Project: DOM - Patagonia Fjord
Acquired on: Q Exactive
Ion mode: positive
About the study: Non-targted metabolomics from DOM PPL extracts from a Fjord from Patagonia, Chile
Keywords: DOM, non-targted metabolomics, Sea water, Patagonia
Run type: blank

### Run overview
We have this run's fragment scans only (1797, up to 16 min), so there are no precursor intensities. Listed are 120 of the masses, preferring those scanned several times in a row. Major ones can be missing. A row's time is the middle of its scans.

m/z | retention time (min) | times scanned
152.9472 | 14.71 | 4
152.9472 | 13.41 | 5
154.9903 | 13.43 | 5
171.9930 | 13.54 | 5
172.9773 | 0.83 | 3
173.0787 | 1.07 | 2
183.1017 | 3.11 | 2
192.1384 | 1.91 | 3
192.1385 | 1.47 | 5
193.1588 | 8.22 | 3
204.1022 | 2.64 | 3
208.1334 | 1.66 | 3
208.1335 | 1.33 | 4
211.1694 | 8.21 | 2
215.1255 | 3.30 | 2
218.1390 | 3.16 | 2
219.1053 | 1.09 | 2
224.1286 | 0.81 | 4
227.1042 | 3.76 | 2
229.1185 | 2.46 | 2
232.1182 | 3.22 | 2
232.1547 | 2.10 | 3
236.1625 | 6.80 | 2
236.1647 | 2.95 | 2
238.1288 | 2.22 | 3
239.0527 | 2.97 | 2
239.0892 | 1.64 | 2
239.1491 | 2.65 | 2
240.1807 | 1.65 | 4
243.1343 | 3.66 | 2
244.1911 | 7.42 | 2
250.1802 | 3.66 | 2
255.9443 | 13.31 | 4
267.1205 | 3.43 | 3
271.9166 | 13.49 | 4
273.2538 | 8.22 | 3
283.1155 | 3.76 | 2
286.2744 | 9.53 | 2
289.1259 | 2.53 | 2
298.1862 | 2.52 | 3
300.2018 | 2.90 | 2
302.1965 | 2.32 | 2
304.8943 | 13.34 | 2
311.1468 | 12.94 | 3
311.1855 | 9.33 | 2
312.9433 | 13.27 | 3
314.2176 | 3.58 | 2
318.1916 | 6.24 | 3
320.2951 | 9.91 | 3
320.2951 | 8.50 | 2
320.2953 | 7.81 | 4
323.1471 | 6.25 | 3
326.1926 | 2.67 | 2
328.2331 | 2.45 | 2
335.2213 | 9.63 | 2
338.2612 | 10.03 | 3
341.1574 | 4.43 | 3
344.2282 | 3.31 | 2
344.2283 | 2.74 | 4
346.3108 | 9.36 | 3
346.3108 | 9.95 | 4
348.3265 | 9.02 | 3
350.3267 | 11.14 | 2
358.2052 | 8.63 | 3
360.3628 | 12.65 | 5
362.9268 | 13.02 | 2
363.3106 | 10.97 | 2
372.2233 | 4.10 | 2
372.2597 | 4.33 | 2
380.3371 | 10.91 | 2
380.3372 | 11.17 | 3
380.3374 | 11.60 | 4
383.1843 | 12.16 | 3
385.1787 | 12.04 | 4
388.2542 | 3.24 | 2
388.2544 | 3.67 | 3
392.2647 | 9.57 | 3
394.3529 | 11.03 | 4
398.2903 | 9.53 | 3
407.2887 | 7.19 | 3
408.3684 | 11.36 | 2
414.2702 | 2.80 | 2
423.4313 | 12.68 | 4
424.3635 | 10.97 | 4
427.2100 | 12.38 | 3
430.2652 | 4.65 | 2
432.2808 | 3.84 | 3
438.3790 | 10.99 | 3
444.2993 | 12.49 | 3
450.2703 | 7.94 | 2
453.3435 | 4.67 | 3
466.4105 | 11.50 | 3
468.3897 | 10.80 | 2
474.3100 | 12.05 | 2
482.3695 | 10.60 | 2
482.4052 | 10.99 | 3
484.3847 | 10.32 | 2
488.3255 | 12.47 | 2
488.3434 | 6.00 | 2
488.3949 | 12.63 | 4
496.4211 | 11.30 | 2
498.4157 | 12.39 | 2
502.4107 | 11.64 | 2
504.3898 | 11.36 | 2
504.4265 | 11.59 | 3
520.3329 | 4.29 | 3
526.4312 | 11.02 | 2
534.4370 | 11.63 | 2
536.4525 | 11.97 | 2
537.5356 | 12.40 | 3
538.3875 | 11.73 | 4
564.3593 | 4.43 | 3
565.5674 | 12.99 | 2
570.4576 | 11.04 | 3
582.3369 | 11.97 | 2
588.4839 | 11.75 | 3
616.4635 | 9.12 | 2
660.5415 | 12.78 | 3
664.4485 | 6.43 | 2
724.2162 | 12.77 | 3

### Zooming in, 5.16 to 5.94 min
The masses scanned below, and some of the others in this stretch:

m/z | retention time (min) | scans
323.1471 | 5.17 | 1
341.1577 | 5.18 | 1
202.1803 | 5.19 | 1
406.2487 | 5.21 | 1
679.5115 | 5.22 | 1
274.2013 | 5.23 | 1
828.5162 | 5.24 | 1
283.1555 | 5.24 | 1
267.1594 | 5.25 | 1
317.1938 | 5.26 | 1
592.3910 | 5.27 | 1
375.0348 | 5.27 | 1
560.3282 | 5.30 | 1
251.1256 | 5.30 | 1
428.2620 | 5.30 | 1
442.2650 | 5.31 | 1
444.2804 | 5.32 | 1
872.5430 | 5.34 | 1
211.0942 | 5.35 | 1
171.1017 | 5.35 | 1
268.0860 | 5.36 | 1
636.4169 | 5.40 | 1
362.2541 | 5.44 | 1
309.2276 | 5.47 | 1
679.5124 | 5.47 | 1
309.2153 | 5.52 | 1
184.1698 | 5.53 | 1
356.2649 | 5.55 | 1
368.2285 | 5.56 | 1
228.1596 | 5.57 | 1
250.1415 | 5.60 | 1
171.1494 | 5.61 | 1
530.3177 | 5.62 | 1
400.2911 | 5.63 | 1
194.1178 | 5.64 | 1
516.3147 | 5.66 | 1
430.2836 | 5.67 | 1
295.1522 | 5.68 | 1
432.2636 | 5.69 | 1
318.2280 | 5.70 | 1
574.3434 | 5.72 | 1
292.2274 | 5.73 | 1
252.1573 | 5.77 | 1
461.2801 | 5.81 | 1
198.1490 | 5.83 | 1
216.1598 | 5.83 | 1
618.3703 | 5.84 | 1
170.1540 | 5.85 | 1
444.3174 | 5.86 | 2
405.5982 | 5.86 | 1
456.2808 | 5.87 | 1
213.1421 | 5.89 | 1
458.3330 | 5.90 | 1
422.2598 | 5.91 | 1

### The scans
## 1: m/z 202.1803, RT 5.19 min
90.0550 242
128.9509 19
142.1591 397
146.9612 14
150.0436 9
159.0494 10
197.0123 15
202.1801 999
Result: Ion C11H24NO2+, likely [M+H]+ of C11H23NO2; structure open. Confidence 0.98. Class: Carboxylic acids and derivatives.
Fragment ions:
- 90.0550 C3H8NO2+
- 142.1591 C9H20N+
- 202.1801 C11H24NO2+ precursor

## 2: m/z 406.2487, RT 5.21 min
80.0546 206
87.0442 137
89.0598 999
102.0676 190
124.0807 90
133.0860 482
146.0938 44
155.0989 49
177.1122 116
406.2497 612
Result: By mass alone: 133.0860 C6H13O3+, 89.0598 C4H9O2+, 87.0442 C4H7O2+. Commonly read as 133.0860 (polyethylene glycol unit), 89.0598 (polyethylene glycol unit), though other structures fit. No formula scored well. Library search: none.

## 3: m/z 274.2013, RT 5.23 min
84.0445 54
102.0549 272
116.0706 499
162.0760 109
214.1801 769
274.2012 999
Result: The ion is C14H28NO4+. Confidence 1.00. Class: Carboxylic acids and derivatives.
Fragment ions:
- 84.0445 C4H6NO+
- 102.0549 C4H8NO2+
- 116.0706 C5H10NO2+
- 162.0760 C6H12NO4+
- 214.1801 C12H24NO2+
- 274.2012 C14H28NO4+ precursor

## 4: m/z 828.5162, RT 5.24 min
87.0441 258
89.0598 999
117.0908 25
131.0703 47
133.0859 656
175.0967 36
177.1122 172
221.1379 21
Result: Likely OCCOCCOCCOCCOCCOCCOCCOCCOCCOCCOCCOCCOCCOCCOCCOCCOCCOCCO (C36H74O19, [M+NH4]+). Confidence 0.70. Class: Organooxygen compounds.
Possible structures for C36H74O19 [M+NH4]+ (probability):
- OCCOCCOCCOCCOCCOCCOCCOCCOCCOCCOCCOCCOCCOCCOCCOCCOCCOCCO (70%)
- none of these (30%)
Fragment ions:
- 87.0441 C4H7O2+
- 89.0598 C4H9O2+
- 131.0703 C6H11O3+
- 133.0859 C6H13O3+
- 177.1122 C8H17O4+

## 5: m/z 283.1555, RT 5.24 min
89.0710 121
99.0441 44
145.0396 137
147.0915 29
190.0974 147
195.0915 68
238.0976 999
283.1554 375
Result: Ion C16H19N4O+, likely [M+H]+ of C16H18N4O; structure open. Confidence 0.89. Class: Benzene and substituted derivatives.
Possible structures for C16H18N4O [M+H]+ (probability):
- CN(C)C(=O)NC(=Nc1ccccc1)Nc1ccccc1 (in silico) (19%)
- none of these (81%)
Fragment ions:
- 89.0710 C3H9N2O+
- 145.0396 C8H5N2O+
- 190.0974 C10H12N3O+
- 195.0915 C13H11N2+
- 238.0976 C14H12N3O+
- 283.1554 C16H19N4O+ precursor

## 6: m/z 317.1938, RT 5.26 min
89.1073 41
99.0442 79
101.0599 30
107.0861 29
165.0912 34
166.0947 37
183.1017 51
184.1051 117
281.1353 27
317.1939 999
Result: By mass alone: 107.0861 C8H11+, 101.0599 C5H9O2+, 99.0442 C5H7O2+, 89.1073 C4H13N2+. No formula scored well. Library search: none.

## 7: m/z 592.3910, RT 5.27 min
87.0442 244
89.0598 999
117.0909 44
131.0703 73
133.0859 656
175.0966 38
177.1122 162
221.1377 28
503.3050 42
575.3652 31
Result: Tentatively OCCOCCOCCOCCOCCOCCCCOCCOCCOCCOCCOCCOCCO or a related isomer (C26H54O13, [M+NH4]+). Confidence 0.50. Class: Organooxygen compounds.
Fragment ions:
- 87.0442 C4H7O2+
- 89.0598 C4H9O2+
- 117.0909 C6H13O2+
- 131.0703 C6H11O3+
- 133.0859 C6H13O3+
- 177.1122 C8H17O4+
- 503.3050 C22H47O12+

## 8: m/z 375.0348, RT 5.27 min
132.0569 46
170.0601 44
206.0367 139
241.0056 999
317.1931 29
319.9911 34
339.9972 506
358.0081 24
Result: Neutral formula C12H14Cl2FNO4S ([M+NH4]+); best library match Florfenicol, SMILES CS(=O)(=O)c1ccc(C(O)C(CF)NC(=O)C(Cl)Cl)cc1. Belongs to Benzenoids > Benzene and substituted derivatives.
Fragment ions:
- 132.0569 C6H11ClN+
- 170.0601 C11H8NO+
- 206.0367 C11H9ClNO+
- 241.0056 C11H9Cl2NO+•
- 319.9911 C9H13Cl2FNO4S+
- 339.9972 C12H13Cl2FNO3S+
- 358.0081 C12H15Cl2FNO4S+

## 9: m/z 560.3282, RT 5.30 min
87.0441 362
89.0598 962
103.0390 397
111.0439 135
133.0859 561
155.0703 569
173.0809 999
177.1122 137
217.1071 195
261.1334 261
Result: Tentatively O=C(O)CCCCC(=O)OCCOCCOCCOCCOCCOCCOCCOCCOCCO or a related isomer (C24H46O13, [M+NH4]+). Confidence 0.51.
Possible structures for C24H46O13 [M+NH4]+ (probability):
- O=C(O)CCCCC(=O)OCCOCCOCCOCCOCCOCCOCCOCCOCCO (41%)
- none of these (59%)
Fragment ions:
- 87.0441 C4H7O2+
- 89.0598 C4H9O2+
- 103.0390 C4H7O3+
- 111.0439 C6H7O2+
- 133.0859 C6H13O3+
- 155.0703 C8H11O3+
- 173.0809 C8H13O4+
- 177.1122 C8H17O4+
- 217.1071 C10H17O5+
- 261.1334 C12H21O6+

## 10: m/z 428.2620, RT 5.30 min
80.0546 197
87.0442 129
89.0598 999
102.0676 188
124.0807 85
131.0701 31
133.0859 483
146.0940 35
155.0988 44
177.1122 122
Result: By mass alone: 133.0859 C6H13O3+, 89.0598 C4H9O2+, 87.0442 C4H7O2+. Commonly read as 133.0859 (polyethylene glycol unit), 89.0598 (polyethylene glycol unit), though other structures fit. Formula candidates: C20H39NNaO7+, score 0.46. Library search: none.

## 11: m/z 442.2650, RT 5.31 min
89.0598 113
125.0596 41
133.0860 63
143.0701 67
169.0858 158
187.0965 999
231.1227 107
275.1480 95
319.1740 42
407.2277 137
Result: Ion C19H40NO10+, likely [M+NH4]+ of C19H36O10; structure open. Confidence 0.97.
Possible structures for C19H36O10 [M+NH4]+ (probability):
- O=C(O)CCCCCC(=O)OCCOCCOCCOCCOCCOCCO (in silico) (16%)
- none of these (84%)
Fragment ions:
- 89.0598 C4H9O2+
- 125.0596 C7H9O2+
- 133.0860 C6H13O3+
- 143.0701 C7H11O3+
- 169.0858 C9H13O3+
- 187.0965 C9H15O4+
- 231.1227 C11H19O5+
- 407.2277 C19H35O9+

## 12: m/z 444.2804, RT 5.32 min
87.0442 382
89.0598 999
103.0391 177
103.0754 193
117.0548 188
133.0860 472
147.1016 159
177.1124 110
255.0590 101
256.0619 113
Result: Ion C19H42NO10+, likely [M+NH4]+ of C19H38O10; structure open. Confidence 0.97.
Possible structures for C19H38O10 [M+NH4]+ (probability):
- COCCOCCOCCOCCOCCOCCOCCOCCC(=O)OC (32%)
- none of these (68%)
Fragment ions:
- 87.0442 C4H7O2+
- 89.0598 C4H9O2+
- 103.0391 C4H7O3+
- 103.0754 C5H11O2+
- 117.0548 C5H9O3+
- 133.0860 C6H13O3+
- 147.1016 C7H15O3+
- 177.1124 C8H17O4+

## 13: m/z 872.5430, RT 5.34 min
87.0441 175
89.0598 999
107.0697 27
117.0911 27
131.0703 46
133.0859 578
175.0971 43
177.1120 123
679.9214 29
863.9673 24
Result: Likely OCCOCCOCCOCCOCCOCCOCCOCCOCCOCCOCCOCCOCCOCCOCCOCCOCCOCCOCCO (C38H78O20, [M+NH4]+). Confidence 0.73. Class: Organooxygen compounds.
Possible structures for C38H78O20 [M+NH4]+ (probability):
- OCCOCCOCCOCCOCCOCCOCCOCCOCCOCCOCCOCCOCCOCCOCCOCCOCCOCCOCCO (73%)
- none of these (27%)
Fragment ions:
- 87.0441 C4H7O2+
- 89.0598 C4H9O2+
- 131.0703 C6H11O3+
- 133.0859 C6H13O3+
- 175.0971 C8H15O4+
- 177.1120 C8H17O4+

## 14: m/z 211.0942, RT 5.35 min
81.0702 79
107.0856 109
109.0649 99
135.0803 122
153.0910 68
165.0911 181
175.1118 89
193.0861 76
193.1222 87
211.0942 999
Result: Tentative composition C9H16NaO4+. Possibly formed in the source. Confidence 0.55.
Fragment ions:
- 81.0702 C6H9+
- 107.0856 C8H11+
- 109.0649 C7H9O+
- 135.0803 C9H11O+
- 153.0910 C9H13O2+
- 211.0942 C9H16NaO4+ precursor

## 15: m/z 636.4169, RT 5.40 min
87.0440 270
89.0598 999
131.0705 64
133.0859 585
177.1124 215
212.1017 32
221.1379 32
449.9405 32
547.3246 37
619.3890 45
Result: Ion C28H62NO14+, likely [M+NH4]+ of C28H58O14; structure open. Confidence 0.93. Class: Organooxygen compounds.
Possible structures for C28H58O14 [M+NH4]+ (probability):
- CCOCCOCCOCCOCCOCCOCCOCCOCCOCCOCCOCCOCCOCCO (19%)
- OCCOCCOCCOCCOCCOCCOCCCCOCCOCCOCCOCCOCCOCCO (in silico) (13%)
- none of these (68%)
Fragment ions:
- 87.0440 C4H7O2+
- 89.0598 C4H9O2+
- 131.0705 C6H11O3+
- 133.0859 C6H13O3+
- 177.1124 C8H17O4+
- 619.3890 C28H59O14+

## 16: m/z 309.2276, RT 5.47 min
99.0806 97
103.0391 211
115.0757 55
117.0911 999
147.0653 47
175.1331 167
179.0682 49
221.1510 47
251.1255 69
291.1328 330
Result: Ion C15H33O6+, likely [M+H]+ of C15H32O6; structure open. Confidence 0.92. Class: Organooxygen compounds.
Possible structures for C15H32O6 [M+H]+ (probability):
- PPG (5), CC(O)COC(C)COC(C)COC(C)COC(C)CO (19%)
- OCCCOCCCOCCCOCCCOCCCO (10%)
- CC(O)COCC(C)OC(C)COCC(C)OC(C)CO (8%)
- CC(O)COC(C)COCC(C)OCC(C)OCC(C)O (5%)
- CC(O)COCC(C)OCC(C)OCC(C)OCC(C)O (in silico) (3%)
- none of these (55%)
Fragment ions:
- 99.0806 C6H11O+
- 103.0391 C4H7O3+
- 115.0757 C6H11O2+
- 117.0911 C6H13O2+
- 147.0653 C6H11O4+
- 175.1331 C9H19O3+

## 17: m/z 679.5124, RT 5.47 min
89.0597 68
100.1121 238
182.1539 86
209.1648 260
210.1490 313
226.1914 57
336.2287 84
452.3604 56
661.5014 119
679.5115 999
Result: Tentatively O=C1CCCCC(=O)NCCCCCCNC(=O)CCCCC(=O)NCCCCCCNC(=O)CCCCC(=O)NCCCCCCN1 or a related isomer (C36H66N6O6, [M+H]+). Confidence 0.51. Class: Lactams.
Possible structures for C36H66N6O6 [M+H]+ (probability):
- O=C1CCCCC(=O)NCCCCCCNC(=O)CCCCC(=O)NCCCCCCNC(=O)CCCCC(=O)NCCCCCCN1 (35%)
- none of these (65%)
Fragment ions:
- 100.1121 C6H14N+
- 182.1539 C11H20NO+
- 209.1648 C12H21N2O+
- 210.1490 C12H20NO2+
- 226.1914 C12H24N3O+
- 336.2287 C18H30N3O3+
- 452.3604 C24H46N5O3+
- 661.5014 C36H65N6O5+
- 679.5115 C36H67N6O6+ precursor

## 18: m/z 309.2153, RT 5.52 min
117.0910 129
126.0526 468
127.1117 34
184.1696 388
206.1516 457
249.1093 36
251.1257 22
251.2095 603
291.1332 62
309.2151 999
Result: Likely carboxymethyl-dimethyl-[3-(octanoylamino)propyl]azanium, CCCCCCCC(=O)NCCC[N+](C)(C)CC(=O)[O-] (C15H30N2O3, [M+Na]+). Confidence 0.70. Class: Carboxylic acids and derivatives.
Possible structures for C15H30N2O3 [M+Na]+ (probability):
- carboxymethyl-dimethyl-[3-(octanoylamino)propyl]azanium, CCCCCCCC(=O)NCCC[N+](C)(C)CC(=O)[O-] (70%)
- none of these (30%)
Fragment ions:
- 117.0910 C6H13O2+
- 126.0526 C4H9NNaO2+
- 127.1117 C8H15O+
- 184.1696 C11H22NO+
- 206.1516 C11H21NNaO+
- 251.2095 C13H28N2NaO+
- 309.2151 C15H30N2NaO3+ precursor

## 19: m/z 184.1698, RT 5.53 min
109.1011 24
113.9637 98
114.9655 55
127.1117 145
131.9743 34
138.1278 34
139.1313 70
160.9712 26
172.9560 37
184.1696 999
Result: Ion C11H22NO+, likely [M+H]+ of C11H21NO; structure open.

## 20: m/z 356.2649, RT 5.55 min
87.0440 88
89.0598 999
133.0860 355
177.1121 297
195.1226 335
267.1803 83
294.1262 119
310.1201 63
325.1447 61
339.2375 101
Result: Tentative composition C16H38NO7+. Confidence 0.71. Class: Organooxygen compounds.
Possible structures for C16H34O7 [M+NH4]+ (probability):
- CCCCOCCOCCOCCOCCOCCOCCO (9%)
- OCCOCCOCCCCOCCCCOCCOCCO (5%)
- none of these (86%)
Fragment ions:
- 87.0440 C4H7O2+
- 89.0598 C4H9O2+
- 133.0860 C6H13O3+
- 177.1121 C8H17O4+
- 195.1226 C8H19O5+
- 267.1803 C12H27O6+
- 339.2375 C16H35O7+

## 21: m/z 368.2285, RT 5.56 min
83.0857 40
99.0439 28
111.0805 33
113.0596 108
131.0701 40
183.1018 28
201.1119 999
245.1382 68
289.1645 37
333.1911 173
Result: Ion C16H34NO8+, likely [M+NH4]+ of C16H30O8; structure open. Confidence 0.98.
Possible structures for C16H30O8 [M+NH4]+ (probability):
- O=C(O)CCCCCCC(=O)OCCOCCOCCOCCO (48%)
- O=C(CCCCCCC(=O)OCCOCCO)OCCOCCO (in silico) (5%)
- none of these (47%)
Fragment ions:
- 113.0596 C6H9O2+
- 131.0701 C6H11O3+
- 201.1119 C10H17O4+
- 333.1911 C16H29O7+

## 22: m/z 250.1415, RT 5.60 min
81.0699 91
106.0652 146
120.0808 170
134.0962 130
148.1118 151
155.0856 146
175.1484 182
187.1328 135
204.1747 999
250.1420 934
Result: The ion is C12H21NNaO3+. Another ion of the same compound would help confirm this.

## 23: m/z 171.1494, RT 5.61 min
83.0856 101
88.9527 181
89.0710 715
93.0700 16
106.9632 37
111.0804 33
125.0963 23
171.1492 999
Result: Ion C9H19N2O+, likely [M+H]+ of C9H18N2O; structure open. Confidence 0.92.
Possible structures for C9H18N2O [M+H]+ (probability):
- 2-amino-N-cyclohexylpropanamide, CC(N)C(=O)NC1CCCCC1 (8%)
- 2-(methylamino)-N-(1-methylcyclopentyl)acetamide, CNCC(=O)NC1(C)CCCC1 (4%)
- 1-Cyclohexyl-3-ethylurea, CCNC(=O)NC1CCCCC1 (4%)
- none of these (84%)
Fragment ions:
- 83.0856 C6H11+
- 89.0710 C3H9N2O+
- 111.0804 C7H11O+
- 171.1492 C9H19N2O+ precursor

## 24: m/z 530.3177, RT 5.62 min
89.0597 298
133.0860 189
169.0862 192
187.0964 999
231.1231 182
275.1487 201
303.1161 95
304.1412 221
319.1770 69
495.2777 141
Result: Ion C23H48NO12+, likely [M+NH4]+ of C23H44O12; structure open. Confidence 0.96.
Possible structures for C23H44O12 [M+NH4]+ (probability):
- O=C(O)CCCCCC(=O)OCCOCCOCCOCCOCCOCCOCCOCCO (in silico) (16%)
- none of these (84%)
Fragment ions:
- 89.0597 C4H9O2+
- 133.0860 C6H13O3+
- 169.0862 C9H13O3+
- 187.0964 C9H15O4+
- 231.1231 C11H19O5+
- 275.1487 C13H23O6+

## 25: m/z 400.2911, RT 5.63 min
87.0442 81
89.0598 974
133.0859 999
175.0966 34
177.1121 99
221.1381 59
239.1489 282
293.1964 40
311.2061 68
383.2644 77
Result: Ion C18H42NO8+, likely [M+NH4]+ of C18H38O8; structure open. Confidence 0.94. Class: Organooxygen compounds.
Possible structures for C18H38O8 [M+NH4]+ (probability):
- CC(O)COC(C)COC(C)COC(C)COCCOCCOCCO (in silico) (7%)
- CC(CO)OCC(C)OCC(C)OCC(C)OCCOCCOCCO (in silico) (6%)
- none of these (87%)
Fragment ions:
- 87.0442 C4H7O2+
- 89.0598 C4H9O2+
- 133.0859 C6H13O3+
- 177.1121 C8H17O4+
- 239.1489 C10H23O6+
- 311.2061 C14H31O7+
- 383.2644 C18H39O8+

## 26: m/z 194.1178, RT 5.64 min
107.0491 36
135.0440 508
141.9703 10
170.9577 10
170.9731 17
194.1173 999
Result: The ion is C11H16NO2+. Confidence 0.99.
Fragment ions:
- 107.0491 C7H7O+
- 135.0440 C8H7O2+
- 194.1173 C11H16NO2+ precursor

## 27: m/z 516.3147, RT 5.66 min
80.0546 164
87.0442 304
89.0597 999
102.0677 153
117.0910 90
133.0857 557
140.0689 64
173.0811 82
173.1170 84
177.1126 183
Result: By mass alone: 133.0857 C6H13O3+, 117.0910 C6H13O2+, 89.0597 C4H9O2+, 87.0442 C4H7O2+. Commonly read as 133.0857 (polyethylene glycol unit), 89.0597 (polyethylene glycol unit), though other structures fit. Formula candidates: C24H47NNaO9+, score 0.42. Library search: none.

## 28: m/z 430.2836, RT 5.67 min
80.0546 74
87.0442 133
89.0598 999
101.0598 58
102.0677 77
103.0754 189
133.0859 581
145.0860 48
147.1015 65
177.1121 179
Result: By mass alone: 147.1015 C7H15O3+, 133.0859 C6H13O3+, 103.0754 C5H11O2+, 101.0598 C5H9O2+, 89.0598 C4H9O2+, 87.0442 C4H7O2+. Commonly read as 133.0859 (polyethylene glycol unit), 89.0598 (polyethylene glycol unit), though other structures fit. No formula scored well. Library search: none.

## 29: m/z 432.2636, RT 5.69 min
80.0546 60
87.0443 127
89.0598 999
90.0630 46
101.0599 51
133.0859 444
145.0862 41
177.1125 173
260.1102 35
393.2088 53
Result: By mass alone: 133.0859 C6H13O3+, 101.0599 C5H9O2+, 89.0598 C4H9O2+, 87.0443 C4H7O2+. Commonly read as 133.0859 (polyethylene glycol unit), 89.0598 (polyethylene glycol unit), though other structures fit. No formula scored well. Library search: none.

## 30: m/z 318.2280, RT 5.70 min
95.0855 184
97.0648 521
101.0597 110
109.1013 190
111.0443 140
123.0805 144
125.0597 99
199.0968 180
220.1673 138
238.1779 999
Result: By mass alone: 111.0443 C6H7O2+, 109.1013 C8H13+, 101.0597 C5H9O2+, 97.0648 C6H9O+, 95.0855 C7H11+. No formula scored well. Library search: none.

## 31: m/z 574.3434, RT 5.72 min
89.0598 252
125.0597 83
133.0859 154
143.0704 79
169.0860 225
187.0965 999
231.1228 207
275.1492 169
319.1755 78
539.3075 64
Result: Ion C25H52NO13+, likely [M+NH4]+ of C25H48O13; structure open. Confidence 0.97.
Possible structures for C25H48O13 [M+NH4]+ (probability):
- O=C(O)CCCCCC(=O)OCCOCCOCCOCCOCCOCCOCCOCCOCCO (in silico) (19%)
- none of these (81%)
Fragment ions:
- 89.0598 C4H9O2+
- 125.0597 C7H9O2+
- 133.0859 C6H13O3+
- 143.0704 C7H11O3+
- 169.0860 C9H13O3+
- 187.0965 C9H15O4+
- 231.1228 C11H19O5+
- 275.1492 C13H23O6+
- 539.3075 C25H47O12+

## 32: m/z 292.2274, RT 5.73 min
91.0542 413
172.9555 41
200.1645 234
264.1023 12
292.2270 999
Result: Ion C18H30NO2+, likely [M+H]+ of C18H29NO2; structure open. Confidence 0.91.
Fragment ions:
- 91.0542 C7H7+
- 200.1645 C11H22NO2+
- 292.2270 C18H30NO2+ precursor

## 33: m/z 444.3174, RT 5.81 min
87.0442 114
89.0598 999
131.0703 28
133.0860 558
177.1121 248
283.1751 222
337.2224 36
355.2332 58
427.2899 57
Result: Ion C20H46NO9+, likely [M+NH4]+ of C20H42O9; structure open. Confidence 0.96. Class: Organooxygen compounds.
Possible structures for C20H42O9 [M+NH4]+ (probability):
- CC(C)(C)OCCOCCOCCOCCOCCOCCOCCOCCO (36%)
- CCC(C)OCCOCCOCCOCCOCCOCCOCCOCCO (6%)
- none of these (58%)
Fragment ions:
- 87.0442 C4H7O2+
- 89.0598 C4H9O2+
- 133.0860 C6H13O3+
- 177.1121 C8H17O4+
- 283.1751 C12H27O7+
- 355.2332 C16H35O8+
- 427.2899 C20H43O9+

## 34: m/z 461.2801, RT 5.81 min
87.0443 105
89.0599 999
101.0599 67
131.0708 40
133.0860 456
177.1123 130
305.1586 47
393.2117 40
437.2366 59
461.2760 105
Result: By mass alone: 133.0860 C6H13O3+, 101.0599 C5H9O2+, 89.0599 C4H9O2+, 87.0443 C4H7O2+. Commonly read as 133.0860 (polyethylene glycol unit), 89.0599 (polyethylene glycol unit), though other structures fit. No formula scored well. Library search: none.

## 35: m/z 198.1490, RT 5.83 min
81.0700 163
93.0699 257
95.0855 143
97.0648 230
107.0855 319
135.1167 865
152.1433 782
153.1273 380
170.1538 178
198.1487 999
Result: The ion is C11H20NO2+. Confidence 1.00.
Fragment ions:
- 81.0700 C6H9+
- 93.0699 C7H9+
- 95.0855 C7H11+
- 97.0648 C6H9O+
- 107.0855 C8H11+
- 135.1167 C10H15+
- 152.1433 C10H18N+
- 153.1273 C10H17O+
- 170.1538 C10H20NO+
- 198.1487 C11H20NO2+ precursor

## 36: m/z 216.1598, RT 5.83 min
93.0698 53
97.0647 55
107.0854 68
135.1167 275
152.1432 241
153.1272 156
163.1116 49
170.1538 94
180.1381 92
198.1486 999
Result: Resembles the [M+H]+ spectrum of a known compound (CCCC(C)CC(CN)CC(=O)O, m/z 188.1645); the precursor differs by +CO. Likely C11H21NO3, observed as [M+H]+. The link is tentative.
Fragment ions:
- 93.0698 C7H9+
- 97.0647 C6H9O+
- 107.0854 C8H11+
- 135.1167 C10H15+
- 152.1432 C10H18N+
- 153.1272 C10H17O+
- 163.1116 C11H15O+
- 170.1538 C10H20NO+
- 180.1381 C11H18NO+
- 198.1486 C11H20NO2+

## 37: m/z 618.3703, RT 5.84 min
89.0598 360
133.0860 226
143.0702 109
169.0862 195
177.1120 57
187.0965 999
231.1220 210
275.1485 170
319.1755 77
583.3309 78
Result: Ion C27H56NO14+, likely [M+NH4]+ of C27H52O14; structure open. Confidence 0.96.
Possible structures for C27H52O14 [M+NH4]+ (probability):
- O=C(O)CCCCCC(=O)OCCOCCOCCOCCOCCOCCOCCOCCOCCOCCO (in silico) (16%)
- none of these (84%)
Fragment ions:
- 89.0598 C4H9O2+
- 133.0860 C6H13O3+
- 143.0702 C7H11O3+
- 169.0862 C9H13O3+
- 177.1120 C8H17O4+
- 187.0965 C9H15O4+
- 231.1220 C11H19O5+
- 275.1485 C13H23O6+
- 319.1755 C15H27O7+
- 583.3309 C27H51O13+

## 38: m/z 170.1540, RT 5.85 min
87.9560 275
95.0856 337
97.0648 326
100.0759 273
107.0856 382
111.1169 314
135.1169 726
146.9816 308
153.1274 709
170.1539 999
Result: The ion is C10H20NO+. Confidence 1.00.
Fragment ions:
- 95.0856 C7H11+
- 97.0648 C6H9O+
- 100.0759 C5H10NO+
- 107.0856 C8H11+
- 111.1169 C8H15+
- 135.1169 C10H15+
- 153.1274 C10H17O+
- 170.1539 C10H20NO+ precursor

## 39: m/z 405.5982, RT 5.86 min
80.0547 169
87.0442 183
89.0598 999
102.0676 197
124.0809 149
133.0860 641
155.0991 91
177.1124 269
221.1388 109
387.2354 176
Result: By mass alone: 133.0860 C6H13O3+, 89.0598 C4H9O2+, 87.0442 C4H7O2+. Commonly read as 133.0860 (polyethylene glycol unit), 89.0598 (polyethylene glycol unit), though other structures fit. No formula scored well. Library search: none.

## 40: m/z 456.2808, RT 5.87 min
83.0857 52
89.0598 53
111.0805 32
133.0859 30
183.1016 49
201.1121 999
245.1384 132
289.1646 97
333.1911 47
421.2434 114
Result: Ion C20H42NO10+, likely [M+NH4]+ of C20H38O10; structure open. Confidence 0.99.
Possible structures for C20H38O10 [M+NH4]+ (probability):
- O=C(O)CCCCCCC(=O)OCCOCCOCCOCCOCCOCCO (in silico) (18%)
- none of these (82%)
Fragment ions:
- 83.0857 C6H11+
- 89.0598 C4H9O2+
- 183.1016 C10H15O3+
- 201.1121 C10H17O4+
- 245.1384 C12H21O5+
- 421.2434 C20H37O9+

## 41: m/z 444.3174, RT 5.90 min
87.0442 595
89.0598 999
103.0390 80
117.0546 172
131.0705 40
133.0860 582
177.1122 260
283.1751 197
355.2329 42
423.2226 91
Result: Ion C20H46NO9+, likely [M+NH4]+ of C20H42O9; structure open. Confidence 0.95. Class: Organooxygen compounds.
Possible structures for C20H42O9 [M+NH4]+ (probability):
- CC(O)COC(C)COC(C)COC(C)COCCOCCOCCOCCO (in silico) (12%)
- CC(CO)OCC(C)OCC(C)OCC(C)OCCOCCOCCOCCO (in silico) (9%)
- none of these (79%)
Fragment ions:
- 87.0442 C4H7O2+
- 89.0598 C4H9O2+
- 103.0390 C4H7O3+
- 117.0546 C5H9O3+
- 131.0705 C6H11O3+
- 133.0860 C6H13O3+
- 177.1122 C8H17O4+
- 283.1751 C12H27O7+
- 355.2329 C16H35O8+

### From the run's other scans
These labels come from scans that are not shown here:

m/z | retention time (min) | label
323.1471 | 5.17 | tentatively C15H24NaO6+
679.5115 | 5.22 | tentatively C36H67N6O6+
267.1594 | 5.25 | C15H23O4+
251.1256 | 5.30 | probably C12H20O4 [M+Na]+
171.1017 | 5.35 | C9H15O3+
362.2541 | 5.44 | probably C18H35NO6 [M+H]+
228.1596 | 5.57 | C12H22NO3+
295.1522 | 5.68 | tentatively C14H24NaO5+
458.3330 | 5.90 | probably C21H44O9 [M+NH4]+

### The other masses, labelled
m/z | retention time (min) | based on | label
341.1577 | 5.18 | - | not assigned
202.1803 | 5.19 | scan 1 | probably C11H23NO2 [M+H]+
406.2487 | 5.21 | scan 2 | not assigned
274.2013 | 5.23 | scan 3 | C14H28NO4+
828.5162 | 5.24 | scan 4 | likely OCCOCCOCCOCCOCCOCCOCCOCCOCCOCCOCCOCCOCCOCCOCCOCCOCCOCCO, C36H74O19 [M+NH4]+, usually a lab contaminant
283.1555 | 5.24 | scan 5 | probably C16H18N4O [M+H]+
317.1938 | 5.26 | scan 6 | not assigned
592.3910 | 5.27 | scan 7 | tentatively OCCOCCOCCOCCOCCOCCCCOCCOCCOCCOCCOCCOCCO or an isomer, C26H54O13 [M+NH4]+, usually a lab contaminant
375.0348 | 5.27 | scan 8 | putatively Florfenicol, C12H14Cl2FNO4S [M+NH4]+
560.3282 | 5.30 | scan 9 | tentatively O=C(O)CCCCC(=O)OCCOCCOCCOCCOCCOCCOCCOCCOCCO or an isomer, C24H46O13 [M+NH4]+, usually a lab contaminant
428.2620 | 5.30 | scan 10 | not assigned
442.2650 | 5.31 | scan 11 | probably C19H36O10 [M+NH4]+
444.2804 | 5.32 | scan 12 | probably C19H38O10 [M+NH4]+
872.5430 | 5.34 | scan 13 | likely OCCOCCOCCOCCOCCOCCOCCOCCOCCOCCOCCOCCOCCOCCOCCOCCOCCOCCOCCO, C38H78O20 [M+NH4]+, usually a lab contaminant
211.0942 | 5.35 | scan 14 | tentatively C9H16NaO4+
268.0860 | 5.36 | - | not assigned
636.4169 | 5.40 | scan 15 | probably C28H58O14 [M+NH4]+
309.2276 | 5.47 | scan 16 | probably C15H32O6 [M+H]+
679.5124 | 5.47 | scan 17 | tentatively O=C1CCCCC(=O)NCCCCCCNC(=O)CCCCC(=O)NCCCCCCNC(=O)CCCCC(=O)NCCCCCCN1 or an isomer, C36H66N6O6 [M+H]+, usually a lab contaminant
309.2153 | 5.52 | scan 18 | likely carboxymethyl-dimethyl-[3-(octanoylamino)propyl]azanium, C15H30N2O3 [M+Na]+, usually a lab contaminant
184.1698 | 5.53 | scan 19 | probably C11H21NO [M+H]+
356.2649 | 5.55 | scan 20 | tentatively C16H38NO7+, in a PEG-type series, so probably a contaminant
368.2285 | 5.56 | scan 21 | probably C16H30O8 [M+NH4]+
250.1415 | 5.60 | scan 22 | probably C12H21NNaO3+
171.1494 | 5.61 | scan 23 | probably C9H18N2O [M+H]+
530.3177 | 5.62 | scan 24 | probably C23H44O12 [M+NH4]+
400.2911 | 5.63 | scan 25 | probably C18H38O8 [M+NH4]+, in a PEG-type series, so probably a contaminant
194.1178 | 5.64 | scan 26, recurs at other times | C11H16NO2+ (perhaps background, or a peak's tail)
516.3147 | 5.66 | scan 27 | not assigned
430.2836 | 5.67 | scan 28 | not assigned
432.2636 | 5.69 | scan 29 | not assigned
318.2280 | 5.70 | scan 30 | not assigned
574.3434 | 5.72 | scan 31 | probably C25H48O13 [M+NH4]+
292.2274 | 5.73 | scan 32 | probably C18H29NO2 [M+H]+
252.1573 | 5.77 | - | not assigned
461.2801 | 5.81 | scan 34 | not assigned
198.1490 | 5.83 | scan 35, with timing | probably [M+H-H2O]+ of the molecule that gives 216.1598 (C11H21NO3)
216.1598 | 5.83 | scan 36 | probably C11H21NO3 [M+H]+
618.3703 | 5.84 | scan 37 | probably C27H52O14 [M+NH4]+
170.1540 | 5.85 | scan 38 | C10H20NO+
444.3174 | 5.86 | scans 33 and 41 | probably C20H42O9 [M+NH4]+, in a PEG-type series, so probably a contaminant
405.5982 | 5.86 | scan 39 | not assigned
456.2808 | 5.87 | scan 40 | probably C20H38O10 [M+NH4]+, in a PEG-type series, so probably a contaminant
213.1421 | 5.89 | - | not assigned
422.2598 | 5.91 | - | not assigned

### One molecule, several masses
- At 5.83 min, 2 masses probably come from one molecule, C11H21NO3: 216.1598 [M+H]+ and 198.1490 [M+H-H2O]+.